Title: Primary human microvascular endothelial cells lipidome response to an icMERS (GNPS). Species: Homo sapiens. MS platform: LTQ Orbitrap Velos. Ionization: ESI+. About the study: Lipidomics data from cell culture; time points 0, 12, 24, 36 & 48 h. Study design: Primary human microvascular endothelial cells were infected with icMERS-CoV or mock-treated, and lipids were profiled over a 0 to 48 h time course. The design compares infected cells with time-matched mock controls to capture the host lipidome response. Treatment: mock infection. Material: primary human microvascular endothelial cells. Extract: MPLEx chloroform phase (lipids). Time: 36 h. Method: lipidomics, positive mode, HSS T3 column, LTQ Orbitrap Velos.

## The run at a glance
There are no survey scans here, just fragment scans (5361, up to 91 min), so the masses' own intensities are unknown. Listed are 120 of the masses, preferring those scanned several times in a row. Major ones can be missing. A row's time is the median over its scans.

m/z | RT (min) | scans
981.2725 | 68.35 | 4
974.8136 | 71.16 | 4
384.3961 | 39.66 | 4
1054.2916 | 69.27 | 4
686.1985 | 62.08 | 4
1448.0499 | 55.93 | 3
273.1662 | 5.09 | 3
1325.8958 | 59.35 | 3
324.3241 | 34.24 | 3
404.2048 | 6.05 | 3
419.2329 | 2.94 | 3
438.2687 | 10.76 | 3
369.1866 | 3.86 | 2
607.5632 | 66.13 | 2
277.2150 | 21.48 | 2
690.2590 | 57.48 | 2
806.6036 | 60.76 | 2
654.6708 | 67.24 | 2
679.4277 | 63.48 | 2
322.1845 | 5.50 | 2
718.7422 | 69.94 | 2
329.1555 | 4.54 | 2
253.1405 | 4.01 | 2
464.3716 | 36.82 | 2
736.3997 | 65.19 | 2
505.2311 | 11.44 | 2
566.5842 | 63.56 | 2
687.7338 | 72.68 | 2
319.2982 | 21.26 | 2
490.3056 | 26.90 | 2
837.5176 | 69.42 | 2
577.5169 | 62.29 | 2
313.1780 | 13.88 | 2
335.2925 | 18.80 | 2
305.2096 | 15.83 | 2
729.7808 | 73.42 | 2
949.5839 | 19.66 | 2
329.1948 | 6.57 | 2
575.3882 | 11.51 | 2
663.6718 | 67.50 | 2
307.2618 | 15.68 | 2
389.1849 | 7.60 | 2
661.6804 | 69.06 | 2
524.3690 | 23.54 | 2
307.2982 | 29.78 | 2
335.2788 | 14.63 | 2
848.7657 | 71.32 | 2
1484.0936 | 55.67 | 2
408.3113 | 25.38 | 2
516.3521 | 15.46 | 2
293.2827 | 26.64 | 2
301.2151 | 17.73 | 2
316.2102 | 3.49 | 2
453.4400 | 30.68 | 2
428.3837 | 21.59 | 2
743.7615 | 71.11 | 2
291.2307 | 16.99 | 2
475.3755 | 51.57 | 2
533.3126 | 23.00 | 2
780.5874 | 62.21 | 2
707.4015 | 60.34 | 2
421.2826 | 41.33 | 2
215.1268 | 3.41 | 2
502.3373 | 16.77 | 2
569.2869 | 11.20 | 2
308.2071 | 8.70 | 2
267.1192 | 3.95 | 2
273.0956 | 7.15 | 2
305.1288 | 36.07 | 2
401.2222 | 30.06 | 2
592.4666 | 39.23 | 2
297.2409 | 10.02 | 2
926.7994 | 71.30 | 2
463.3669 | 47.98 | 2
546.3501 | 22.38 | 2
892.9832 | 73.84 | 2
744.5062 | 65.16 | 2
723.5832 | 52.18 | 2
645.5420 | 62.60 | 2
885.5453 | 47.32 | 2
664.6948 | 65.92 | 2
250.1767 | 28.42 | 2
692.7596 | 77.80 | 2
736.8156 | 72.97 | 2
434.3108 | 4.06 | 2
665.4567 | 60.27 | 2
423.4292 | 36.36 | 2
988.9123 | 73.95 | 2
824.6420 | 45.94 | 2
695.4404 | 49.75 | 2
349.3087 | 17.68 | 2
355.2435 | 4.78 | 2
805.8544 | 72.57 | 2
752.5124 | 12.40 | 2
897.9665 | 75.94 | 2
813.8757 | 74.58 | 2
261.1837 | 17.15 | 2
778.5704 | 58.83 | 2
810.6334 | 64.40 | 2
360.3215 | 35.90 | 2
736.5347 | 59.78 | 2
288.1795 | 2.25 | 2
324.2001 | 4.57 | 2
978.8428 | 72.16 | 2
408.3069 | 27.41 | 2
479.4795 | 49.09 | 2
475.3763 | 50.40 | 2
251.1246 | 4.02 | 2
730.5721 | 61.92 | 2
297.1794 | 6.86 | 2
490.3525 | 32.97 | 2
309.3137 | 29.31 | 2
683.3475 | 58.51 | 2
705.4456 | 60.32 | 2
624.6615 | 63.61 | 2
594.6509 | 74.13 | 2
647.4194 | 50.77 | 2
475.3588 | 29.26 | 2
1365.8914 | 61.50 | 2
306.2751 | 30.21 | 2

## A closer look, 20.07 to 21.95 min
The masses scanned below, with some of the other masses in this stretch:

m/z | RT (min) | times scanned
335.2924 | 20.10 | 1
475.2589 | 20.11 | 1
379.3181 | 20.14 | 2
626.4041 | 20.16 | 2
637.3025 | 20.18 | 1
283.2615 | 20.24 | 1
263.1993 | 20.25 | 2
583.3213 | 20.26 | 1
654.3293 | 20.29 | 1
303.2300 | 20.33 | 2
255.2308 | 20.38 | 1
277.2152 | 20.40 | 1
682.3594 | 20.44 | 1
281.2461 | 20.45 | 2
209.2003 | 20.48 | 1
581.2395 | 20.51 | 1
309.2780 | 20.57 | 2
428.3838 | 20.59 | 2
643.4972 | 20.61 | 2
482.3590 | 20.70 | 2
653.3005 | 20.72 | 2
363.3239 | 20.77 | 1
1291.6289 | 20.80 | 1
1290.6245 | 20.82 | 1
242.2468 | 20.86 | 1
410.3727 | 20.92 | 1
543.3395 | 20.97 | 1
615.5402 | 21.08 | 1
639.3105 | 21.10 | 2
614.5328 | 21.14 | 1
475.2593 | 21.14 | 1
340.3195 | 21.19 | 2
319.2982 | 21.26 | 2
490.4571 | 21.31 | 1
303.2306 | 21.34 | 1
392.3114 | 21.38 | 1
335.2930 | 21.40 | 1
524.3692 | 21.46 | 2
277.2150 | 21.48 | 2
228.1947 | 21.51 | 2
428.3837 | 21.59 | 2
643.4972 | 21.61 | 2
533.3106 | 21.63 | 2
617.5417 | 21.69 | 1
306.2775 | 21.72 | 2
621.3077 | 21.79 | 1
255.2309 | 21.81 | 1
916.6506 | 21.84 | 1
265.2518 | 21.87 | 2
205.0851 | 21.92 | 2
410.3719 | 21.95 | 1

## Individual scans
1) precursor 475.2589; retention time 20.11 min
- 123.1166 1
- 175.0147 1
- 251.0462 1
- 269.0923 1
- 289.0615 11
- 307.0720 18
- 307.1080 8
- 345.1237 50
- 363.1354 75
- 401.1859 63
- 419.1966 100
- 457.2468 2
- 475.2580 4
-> Neutral losses: C4H8 to 419.1966. Formula candidates: C27H40O5P+ 0.48. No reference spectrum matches.

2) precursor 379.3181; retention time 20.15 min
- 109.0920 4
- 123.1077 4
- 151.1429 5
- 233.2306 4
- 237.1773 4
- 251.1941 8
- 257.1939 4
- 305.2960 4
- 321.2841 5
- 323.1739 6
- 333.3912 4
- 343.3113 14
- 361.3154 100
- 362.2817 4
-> Composition C24H43O3+; not identified further. A better scan would help confirm this. Some main peaks are unassigned, so the spectrum may be mixed.

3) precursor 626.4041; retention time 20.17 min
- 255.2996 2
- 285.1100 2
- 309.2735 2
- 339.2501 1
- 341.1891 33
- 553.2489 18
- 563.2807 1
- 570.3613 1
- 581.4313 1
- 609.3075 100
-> Composition C37H56NO7+; not identified further. A better scan would help confirm this. Some main peaks are unassigned, so the spectrum may be mixed.

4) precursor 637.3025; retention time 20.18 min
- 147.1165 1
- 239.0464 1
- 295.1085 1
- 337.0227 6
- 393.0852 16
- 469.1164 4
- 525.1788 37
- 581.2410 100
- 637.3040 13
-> Neutral losses: C4H8 to 581.2410. Formula candidates: C29H49O15+ 0.76. Top candidate: [M+H]+ of C29H48O15. Under C29H49O15+: fragments: 581.2410 C25H41O15+, 525.1788 C21H33O15+, 469.1164 C17H25O15+, 393.0852 C11H21O15+. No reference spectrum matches.

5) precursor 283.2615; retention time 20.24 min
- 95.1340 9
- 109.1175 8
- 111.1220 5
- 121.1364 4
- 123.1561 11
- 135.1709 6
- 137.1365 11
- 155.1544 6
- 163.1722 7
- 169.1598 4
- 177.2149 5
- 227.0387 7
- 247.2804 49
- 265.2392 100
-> Ion formula probably C18H35O2+. Some main peaks are unassigned, so the spectrum may be mixed.

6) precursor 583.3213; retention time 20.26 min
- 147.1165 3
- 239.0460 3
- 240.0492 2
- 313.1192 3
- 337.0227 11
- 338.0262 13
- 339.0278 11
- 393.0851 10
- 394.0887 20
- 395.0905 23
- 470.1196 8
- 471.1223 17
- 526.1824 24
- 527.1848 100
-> Composition C32H48NaO8+; not identified further. A better scan would help confirm this. Some main peaks are unassigned, so the spectrum may be mixed.

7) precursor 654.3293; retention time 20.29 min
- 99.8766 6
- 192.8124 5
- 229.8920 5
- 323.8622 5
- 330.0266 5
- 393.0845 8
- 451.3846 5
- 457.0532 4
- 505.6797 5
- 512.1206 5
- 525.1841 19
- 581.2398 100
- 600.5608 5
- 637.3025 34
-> Ion formula probably C33H54NO8P2+. This spectrum alone may not be enough to confirm it.
Annotated peaks: m/z 637.3025 C33H51O8P2+ loss of NH3 | m/z 581.2398 C29H43O8P2+ loss of C4H11N | m/z 393.0845 C15H23O8P2+ | m/z 330.0266 C12H14NO6P2+
Structure candidates for C33H50O8P2 [M+NH4]+, most likely first: CC(C)(C)c1ccc(OP2(=O)OCC3(CO2)COP(=O)(Oc2ccc(C(C)(C)C)cc2C(C)(C)C)OC3)c(C(C)(C)C)c1 (0.30) | not listed (0.70)

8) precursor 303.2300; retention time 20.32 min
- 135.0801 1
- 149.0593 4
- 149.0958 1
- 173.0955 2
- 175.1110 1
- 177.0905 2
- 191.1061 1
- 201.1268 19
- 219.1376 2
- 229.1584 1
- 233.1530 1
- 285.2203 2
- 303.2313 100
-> Composition C20H31O2+; not identified further.
Annotated peaks: m/z 303.2313 precursor | m/z 285.2203 C20H29O+ loss of H2O | m/z 219.1376 C14H19O2+ loss of C6H12 | m/z 201.1268 C14H17O+ | m/z 191.1061 C12H15O2+ | m/z 177.0905 C11H13O2+ | m/z 173.0955 C12H13O+ | m/z 149.0593 C9H9O2+ | m/z 135.0801 C9H11O+

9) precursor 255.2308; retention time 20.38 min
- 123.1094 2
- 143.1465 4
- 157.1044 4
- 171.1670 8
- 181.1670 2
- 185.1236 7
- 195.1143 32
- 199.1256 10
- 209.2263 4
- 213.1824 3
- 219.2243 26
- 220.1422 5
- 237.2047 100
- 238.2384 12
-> Ion formula probably C16H31O2+. Some main peaks are unassigned, so the spectrum may be mixed.

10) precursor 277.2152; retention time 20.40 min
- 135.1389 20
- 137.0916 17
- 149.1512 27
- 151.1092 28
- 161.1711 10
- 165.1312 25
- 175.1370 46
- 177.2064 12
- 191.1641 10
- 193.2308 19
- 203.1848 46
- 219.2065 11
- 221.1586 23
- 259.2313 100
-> Composition C18H29O2+; not identified further. A better scan would help confirm this. Some main peaks are unassigned, so the spectrum may be mixed.

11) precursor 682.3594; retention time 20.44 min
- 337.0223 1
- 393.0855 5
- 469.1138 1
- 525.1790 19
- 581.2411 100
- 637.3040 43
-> Neutral losses: C2H7N to 637.3040. Formula candidates: C35H56NO10S+ 0.54; C31H56NO15+ 0.33. Under C35H56NO10S+: assigned ions: 637.3040 C33H49O10S+, 581.2411 C29H41O10S+, 525.1790 C25H33O10S+. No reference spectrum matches.

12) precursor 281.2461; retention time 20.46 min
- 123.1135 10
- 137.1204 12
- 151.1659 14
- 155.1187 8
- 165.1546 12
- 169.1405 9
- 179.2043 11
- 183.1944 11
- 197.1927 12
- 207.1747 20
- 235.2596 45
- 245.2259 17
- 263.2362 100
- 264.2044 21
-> Likely formula C18H32O2 ([M+H]+, ion C18H33O2+). Some main peaks are unassigned, so the spectrum may be mixed.

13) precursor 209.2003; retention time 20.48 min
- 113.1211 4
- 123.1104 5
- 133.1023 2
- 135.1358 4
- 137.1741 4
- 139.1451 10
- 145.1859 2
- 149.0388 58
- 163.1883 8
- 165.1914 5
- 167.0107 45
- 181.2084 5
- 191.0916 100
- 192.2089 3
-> Composition C13H25N2+; not identified further. A better scan would help confirm this. Some main peaks are unassigned, so the spectrum may be mixed.

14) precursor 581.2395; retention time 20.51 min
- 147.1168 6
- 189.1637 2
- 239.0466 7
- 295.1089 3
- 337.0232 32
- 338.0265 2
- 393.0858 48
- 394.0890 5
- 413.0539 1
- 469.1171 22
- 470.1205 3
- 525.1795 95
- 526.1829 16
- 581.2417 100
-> Neutral losses: C4H8 to 525.1795. Low-mass fragments fit 147.1168 C11H15+. Formula candidates: C23H42NaO15+ 0.39. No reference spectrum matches.

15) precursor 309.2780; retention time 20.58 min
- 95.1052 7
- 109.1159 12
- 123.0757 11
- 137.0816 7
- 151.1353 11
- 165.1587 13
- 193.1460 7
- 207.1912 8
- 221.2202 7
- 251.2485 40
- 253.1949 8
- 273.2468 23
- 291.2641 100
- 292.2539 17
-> Ion formula probably C20H37O2+.

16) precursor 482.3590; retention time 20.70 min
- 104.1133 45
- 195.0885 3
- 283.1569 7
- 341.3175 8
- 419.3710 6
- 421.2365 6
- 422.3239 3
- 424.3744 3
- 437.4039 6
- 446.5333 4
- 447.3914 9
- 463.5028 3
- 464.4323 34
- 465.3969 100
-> Composition C24H53NO6P+; not identified further. A better scan would help confirm this. Some main peaks are unassigned, so the spectrum may be mixed.

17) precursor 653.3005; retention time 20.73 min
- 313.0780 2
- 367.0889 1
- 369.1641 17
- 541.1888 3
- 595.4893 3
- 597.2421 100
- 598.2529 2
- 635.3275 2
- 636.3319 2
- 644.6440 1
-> Formula candidates: C33H46N2NaO10+ 0.10. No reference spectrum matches.

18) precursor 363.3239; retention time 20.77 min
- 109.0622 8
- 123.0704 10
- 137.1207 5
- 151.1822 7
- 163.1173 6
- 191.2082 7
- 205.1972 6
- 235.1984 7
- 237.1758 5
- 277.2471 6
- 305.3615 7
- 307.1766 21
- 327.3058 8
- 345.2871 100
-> Ion formula probably C24H43O2+. A better scan would help confirm this. Some main peaks are unassigned, so the spectrum may be mixed.

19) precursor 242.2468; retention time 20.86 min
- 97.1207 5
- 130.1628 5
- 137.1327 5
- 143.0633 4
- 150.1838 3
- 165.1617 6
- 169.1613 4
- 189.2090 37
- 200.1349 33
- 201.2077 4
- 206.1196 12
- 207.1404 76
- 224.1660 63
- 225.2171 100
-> Ion formula probably C15H32NO+.

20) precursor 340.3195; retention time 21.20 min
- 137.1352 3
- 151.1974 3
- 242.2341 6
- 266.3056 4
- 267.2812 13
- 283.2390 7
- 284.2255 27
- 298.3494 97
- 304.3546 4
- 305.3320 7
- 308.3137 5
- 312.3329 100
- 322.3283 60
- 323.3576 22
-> Ion formula probably C21H42NO2+. Some main peaks are unassigned, so the spectrum may be mixed.

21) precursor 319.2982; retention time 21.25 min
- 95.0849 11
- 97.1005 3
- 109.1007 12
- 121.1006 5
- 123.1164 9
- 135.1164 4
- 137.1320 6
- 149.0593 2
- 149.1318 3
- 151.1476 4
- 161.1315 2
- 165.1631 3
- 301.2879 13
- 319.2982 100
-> Composition C22H39O+; not identified further. Class: Fatty Acyls.
Annotated peaks: m/z 319.2982 precursor | m/z 301.2879 C22H37+ loss of H2O | m/z 165.1631 C12H21+ | m/z 161.1315 C12H17+ | m/z 151.1476 C11H19+ | m/z 149.1318 C11H17+ | m/z 137.1320 C10H17+ | m/z 135.1164 C10H15+ | m/z 123.1164 C9H15+ | m/z 121.1006 C9H13+ | m/z 109.1007 C8H13+ | m/z 97.1005 C7H13+ | m/z 95.0849 C7H11+

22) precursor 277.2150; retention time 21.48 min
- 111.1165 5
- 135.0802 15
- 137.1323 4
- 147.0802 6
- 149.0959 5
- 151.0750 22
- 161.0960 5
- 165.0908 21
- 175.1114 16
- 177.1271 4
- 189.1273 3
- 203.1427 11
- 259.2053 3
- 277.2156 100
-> Likely formula C18H28O2 ([M+H]+, ion C18H29O2+).
Annotated peaks: m/z 277.2156 precursor | m/z 259.2053 C18H27O+ loss of H2O | m/z 203.1427 C14H19O+ loss of C4H10O | m/z 189.1273 C13H17O+ loss of C5H12O | m/z 177.1271 C12H17O+ | m/z 175.1114 C12H15O+ | m/z 165.0908 C10H13O2+ | m/z 161.0960 C11H13O+ | m/z 151.0750 C9H11O2+ | m/z 149.0959 C10H13O+ | m/z 147.0802 C10H11O+ | m/z 137.1323 C10H17+ | m/z 135.0802 C9H11O+ | m/z 111.1165 C8H15+

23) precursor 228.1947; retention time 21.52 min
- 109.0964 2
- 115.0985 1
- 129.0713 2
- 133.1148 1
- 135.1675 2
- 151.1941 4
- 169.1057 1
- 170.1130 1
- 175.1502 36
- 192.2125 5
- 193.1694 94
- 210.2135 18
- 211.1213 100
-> Ion formula probably C13H26NO2+. Some main peaks are unassigned, so the spectrum may be mixed.

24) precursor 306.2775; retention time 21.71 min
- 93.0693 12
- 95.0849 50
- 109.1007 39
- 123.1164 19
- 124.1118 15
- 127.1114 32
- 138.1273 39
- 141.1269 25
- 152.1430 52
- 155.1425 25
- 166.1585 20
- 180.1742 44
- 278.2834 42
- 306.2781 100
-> Composition C20H36NO+; not identified further.
Annotated peaks: m/z 306.2781 precursor | m/z 278.2834 C19H36N+ loss of CO | m/z 180.1742 C12H22N+ | m/z 166.1585 C11H20N+ | m/z 155.1425 C10H19O+ | m/z 152.1430 C10H18N+ | m/z 141.1269 C9H17O+ | m/z 138.1273 C9H16N+ | m/z 127.1114 C8H15O+ | m/z 124.1118 C8H14N+ | m/z 123.1164 C9H15+ | m/z 109.1007 C8H13+ | m/z 95.0849 C7H11+ | m/z 93.0693 C7H9+

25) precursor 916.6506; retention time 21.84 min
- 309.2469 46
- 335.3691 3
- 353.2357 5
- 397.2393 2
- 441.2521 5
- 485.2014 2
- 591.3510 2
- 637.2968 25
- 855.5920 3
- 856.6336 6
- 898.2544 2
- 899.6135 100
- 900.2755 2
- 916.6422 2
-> Ion formula probably C46H94NO16+. A better scan would help confirm this.

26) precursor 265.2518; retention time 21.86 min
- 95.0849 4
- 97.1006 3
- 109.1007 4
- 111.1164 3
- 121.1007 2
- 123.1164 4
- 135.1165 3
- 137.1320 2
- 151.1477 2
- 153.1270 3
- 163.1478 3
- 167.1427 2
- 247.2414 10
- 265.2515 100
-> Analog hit: Lactobacillic acid | CCCCCCC1CC1CCCCCCCCCC(=O)O | [M+H-H2O]+ | delta -14.0157 | -CH2. Ion formula C18H33O+. Treat the relationship as a lead only.
Annotated peaks: m/z 265.2515 precursor | m/z 247.2414 C18H31+ loss of H2O | m/z 167.1427 C11H19O+ loss of C7H14 | m/z 163.1478 C12H19+ | m/z 153.1270 C10H17O+ | m/z 151.1477 C11H19+ | m/z 137.1320 C10H17+ | m/z 135.1165 C10H15+ | m/z 123.1164 C9H15+ | m/z 121.1007 C9H13+ | m/z 111.1164 C8H15+ | m/z 109.1007 C8H13+ | m/z 97.1006 C7H13+ | m/z 95.0849 C7H11+

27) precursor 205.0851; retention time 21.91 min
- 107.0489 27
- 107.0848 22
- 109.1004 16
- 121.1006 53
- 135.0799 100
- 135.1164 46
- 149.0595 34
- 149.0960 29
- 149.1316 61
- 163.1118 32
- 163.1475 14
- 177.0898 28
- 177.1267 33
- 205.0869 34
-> Ion formula probably C12H13O3+.
Annotated peaks: m/z 205.0869 precursor | m/z 177.0898 C11H13O2+ loss of CO | m/z 149.0960 C10H13O+ loss of C2O2 | m/z 149.0595 C9H9O2+ loss of C3H4O | m/z 135.0799 C9H11O+ loss of C3H2O2 | m/z 121.1006 C9H13+ loss of C3O3 | m/z 107.0848 C8H11+ loss of C4H2O3 | m/z 107.0489 C7H7O+ loss of C5H6O2

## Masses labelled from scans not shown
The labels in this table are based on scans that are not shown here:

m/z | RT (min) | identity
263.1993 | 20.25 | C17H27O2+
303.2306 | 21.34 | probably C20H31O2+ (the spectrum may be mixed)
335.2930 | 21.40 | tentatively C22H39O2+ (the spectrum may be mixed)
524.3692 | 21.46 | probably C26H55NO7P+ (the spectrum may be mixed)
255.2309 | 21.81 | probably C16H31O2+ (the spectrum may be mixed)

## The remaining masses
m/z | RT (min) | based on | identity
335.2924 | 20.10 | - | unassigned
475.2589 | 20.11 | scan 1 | unassigned
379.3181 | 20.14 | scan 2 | probably C24H43O3+ (the spectrum may be mixed)
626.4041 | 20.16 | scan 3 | probably C37H56NO7+ (the spectrum may be mixed)
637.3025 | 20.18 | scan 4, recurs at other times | unassigned (perhaps background, or a peak's tail)
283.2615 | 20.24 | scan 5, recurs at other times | tentatively C18H35O2+ (the spectrum may be mixed) (perhaps background, or a peak's tail)
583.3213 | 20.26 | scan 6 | probably C32H48NaO8+ (the spectrum may be mixed)
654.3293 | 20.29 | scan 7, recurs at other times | tentatively C33H54NO8P2+ (perhaps background, or a peak's tail)
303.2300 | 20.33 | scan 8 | C20H31O2+
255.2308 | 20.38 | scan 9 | tentatively C16H31O2+ (the spectrum may be mixed)
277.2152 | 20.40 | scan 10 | probably C18H29O2+ (the spectrum may be mixed)
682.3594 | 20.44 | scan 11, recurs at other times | unassigned (perhaps background, or a peak's tail)
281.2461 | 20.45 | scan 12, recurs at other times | probably C18H32O2 [M+H]+ (the spectrum may be mixed) (perhaps background, or a peak's tail)
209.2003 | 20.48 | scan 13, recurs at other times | probably C13H25N2+ (the spectrum may be mixed) (perhaps background, or a peak's tail)
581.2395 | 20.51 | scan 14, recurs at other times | unassigned (perhaps background, or a peak's tail)
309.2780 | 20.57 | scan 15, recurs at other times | tentatively C20H37O2+ (perhaps background, or a peak's tail)
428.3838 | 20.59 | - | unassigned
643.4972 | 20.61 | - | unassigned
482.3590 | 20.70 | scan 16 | probably C24H53NO6P+ (the spectrum may be mixed)
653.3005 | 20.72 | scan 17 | unassigned
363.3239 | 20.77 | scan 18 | tentatively C24H43O2+ (the spectrum may be mixed)
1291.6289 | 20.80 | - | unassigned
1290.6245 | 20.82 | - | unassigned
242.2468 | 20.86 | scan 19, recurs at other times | tentatively C15H32NO+ (perhaps background, or a peak's tail)
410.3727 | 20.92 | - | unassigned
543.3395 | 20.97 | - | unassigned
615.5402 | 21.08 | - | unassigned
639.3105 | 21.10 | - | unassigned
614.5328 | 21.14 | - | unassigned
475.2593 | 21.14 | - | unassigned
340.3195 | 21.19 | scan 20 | tentatively C21H42NO2+ (the spectrum may be mixed)
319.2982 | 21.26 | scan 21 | C22H39O+
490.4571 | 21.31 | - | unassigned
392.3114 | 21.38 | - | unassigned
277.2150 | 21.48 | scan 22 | probably C18H28O2 [M+H]+
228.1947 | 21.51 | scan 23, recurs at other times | tentatively C13H26NO2+ (the spectrum may be mixed) (perhaps background, or a peak's tail)
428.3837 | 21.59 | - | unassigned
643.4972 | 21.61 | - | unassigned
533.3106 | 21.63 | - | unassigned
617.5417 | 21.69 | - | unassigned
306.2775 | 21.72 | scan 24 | C20H36NO+
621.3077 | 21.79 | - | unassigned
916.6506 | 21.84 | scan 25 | tentatively C46H94NO16+
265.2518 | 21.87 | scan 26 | C18H33O+
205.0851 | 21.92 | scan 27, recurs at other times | tentatively C12H13O3+ (perhaps background, or a peak's tail)
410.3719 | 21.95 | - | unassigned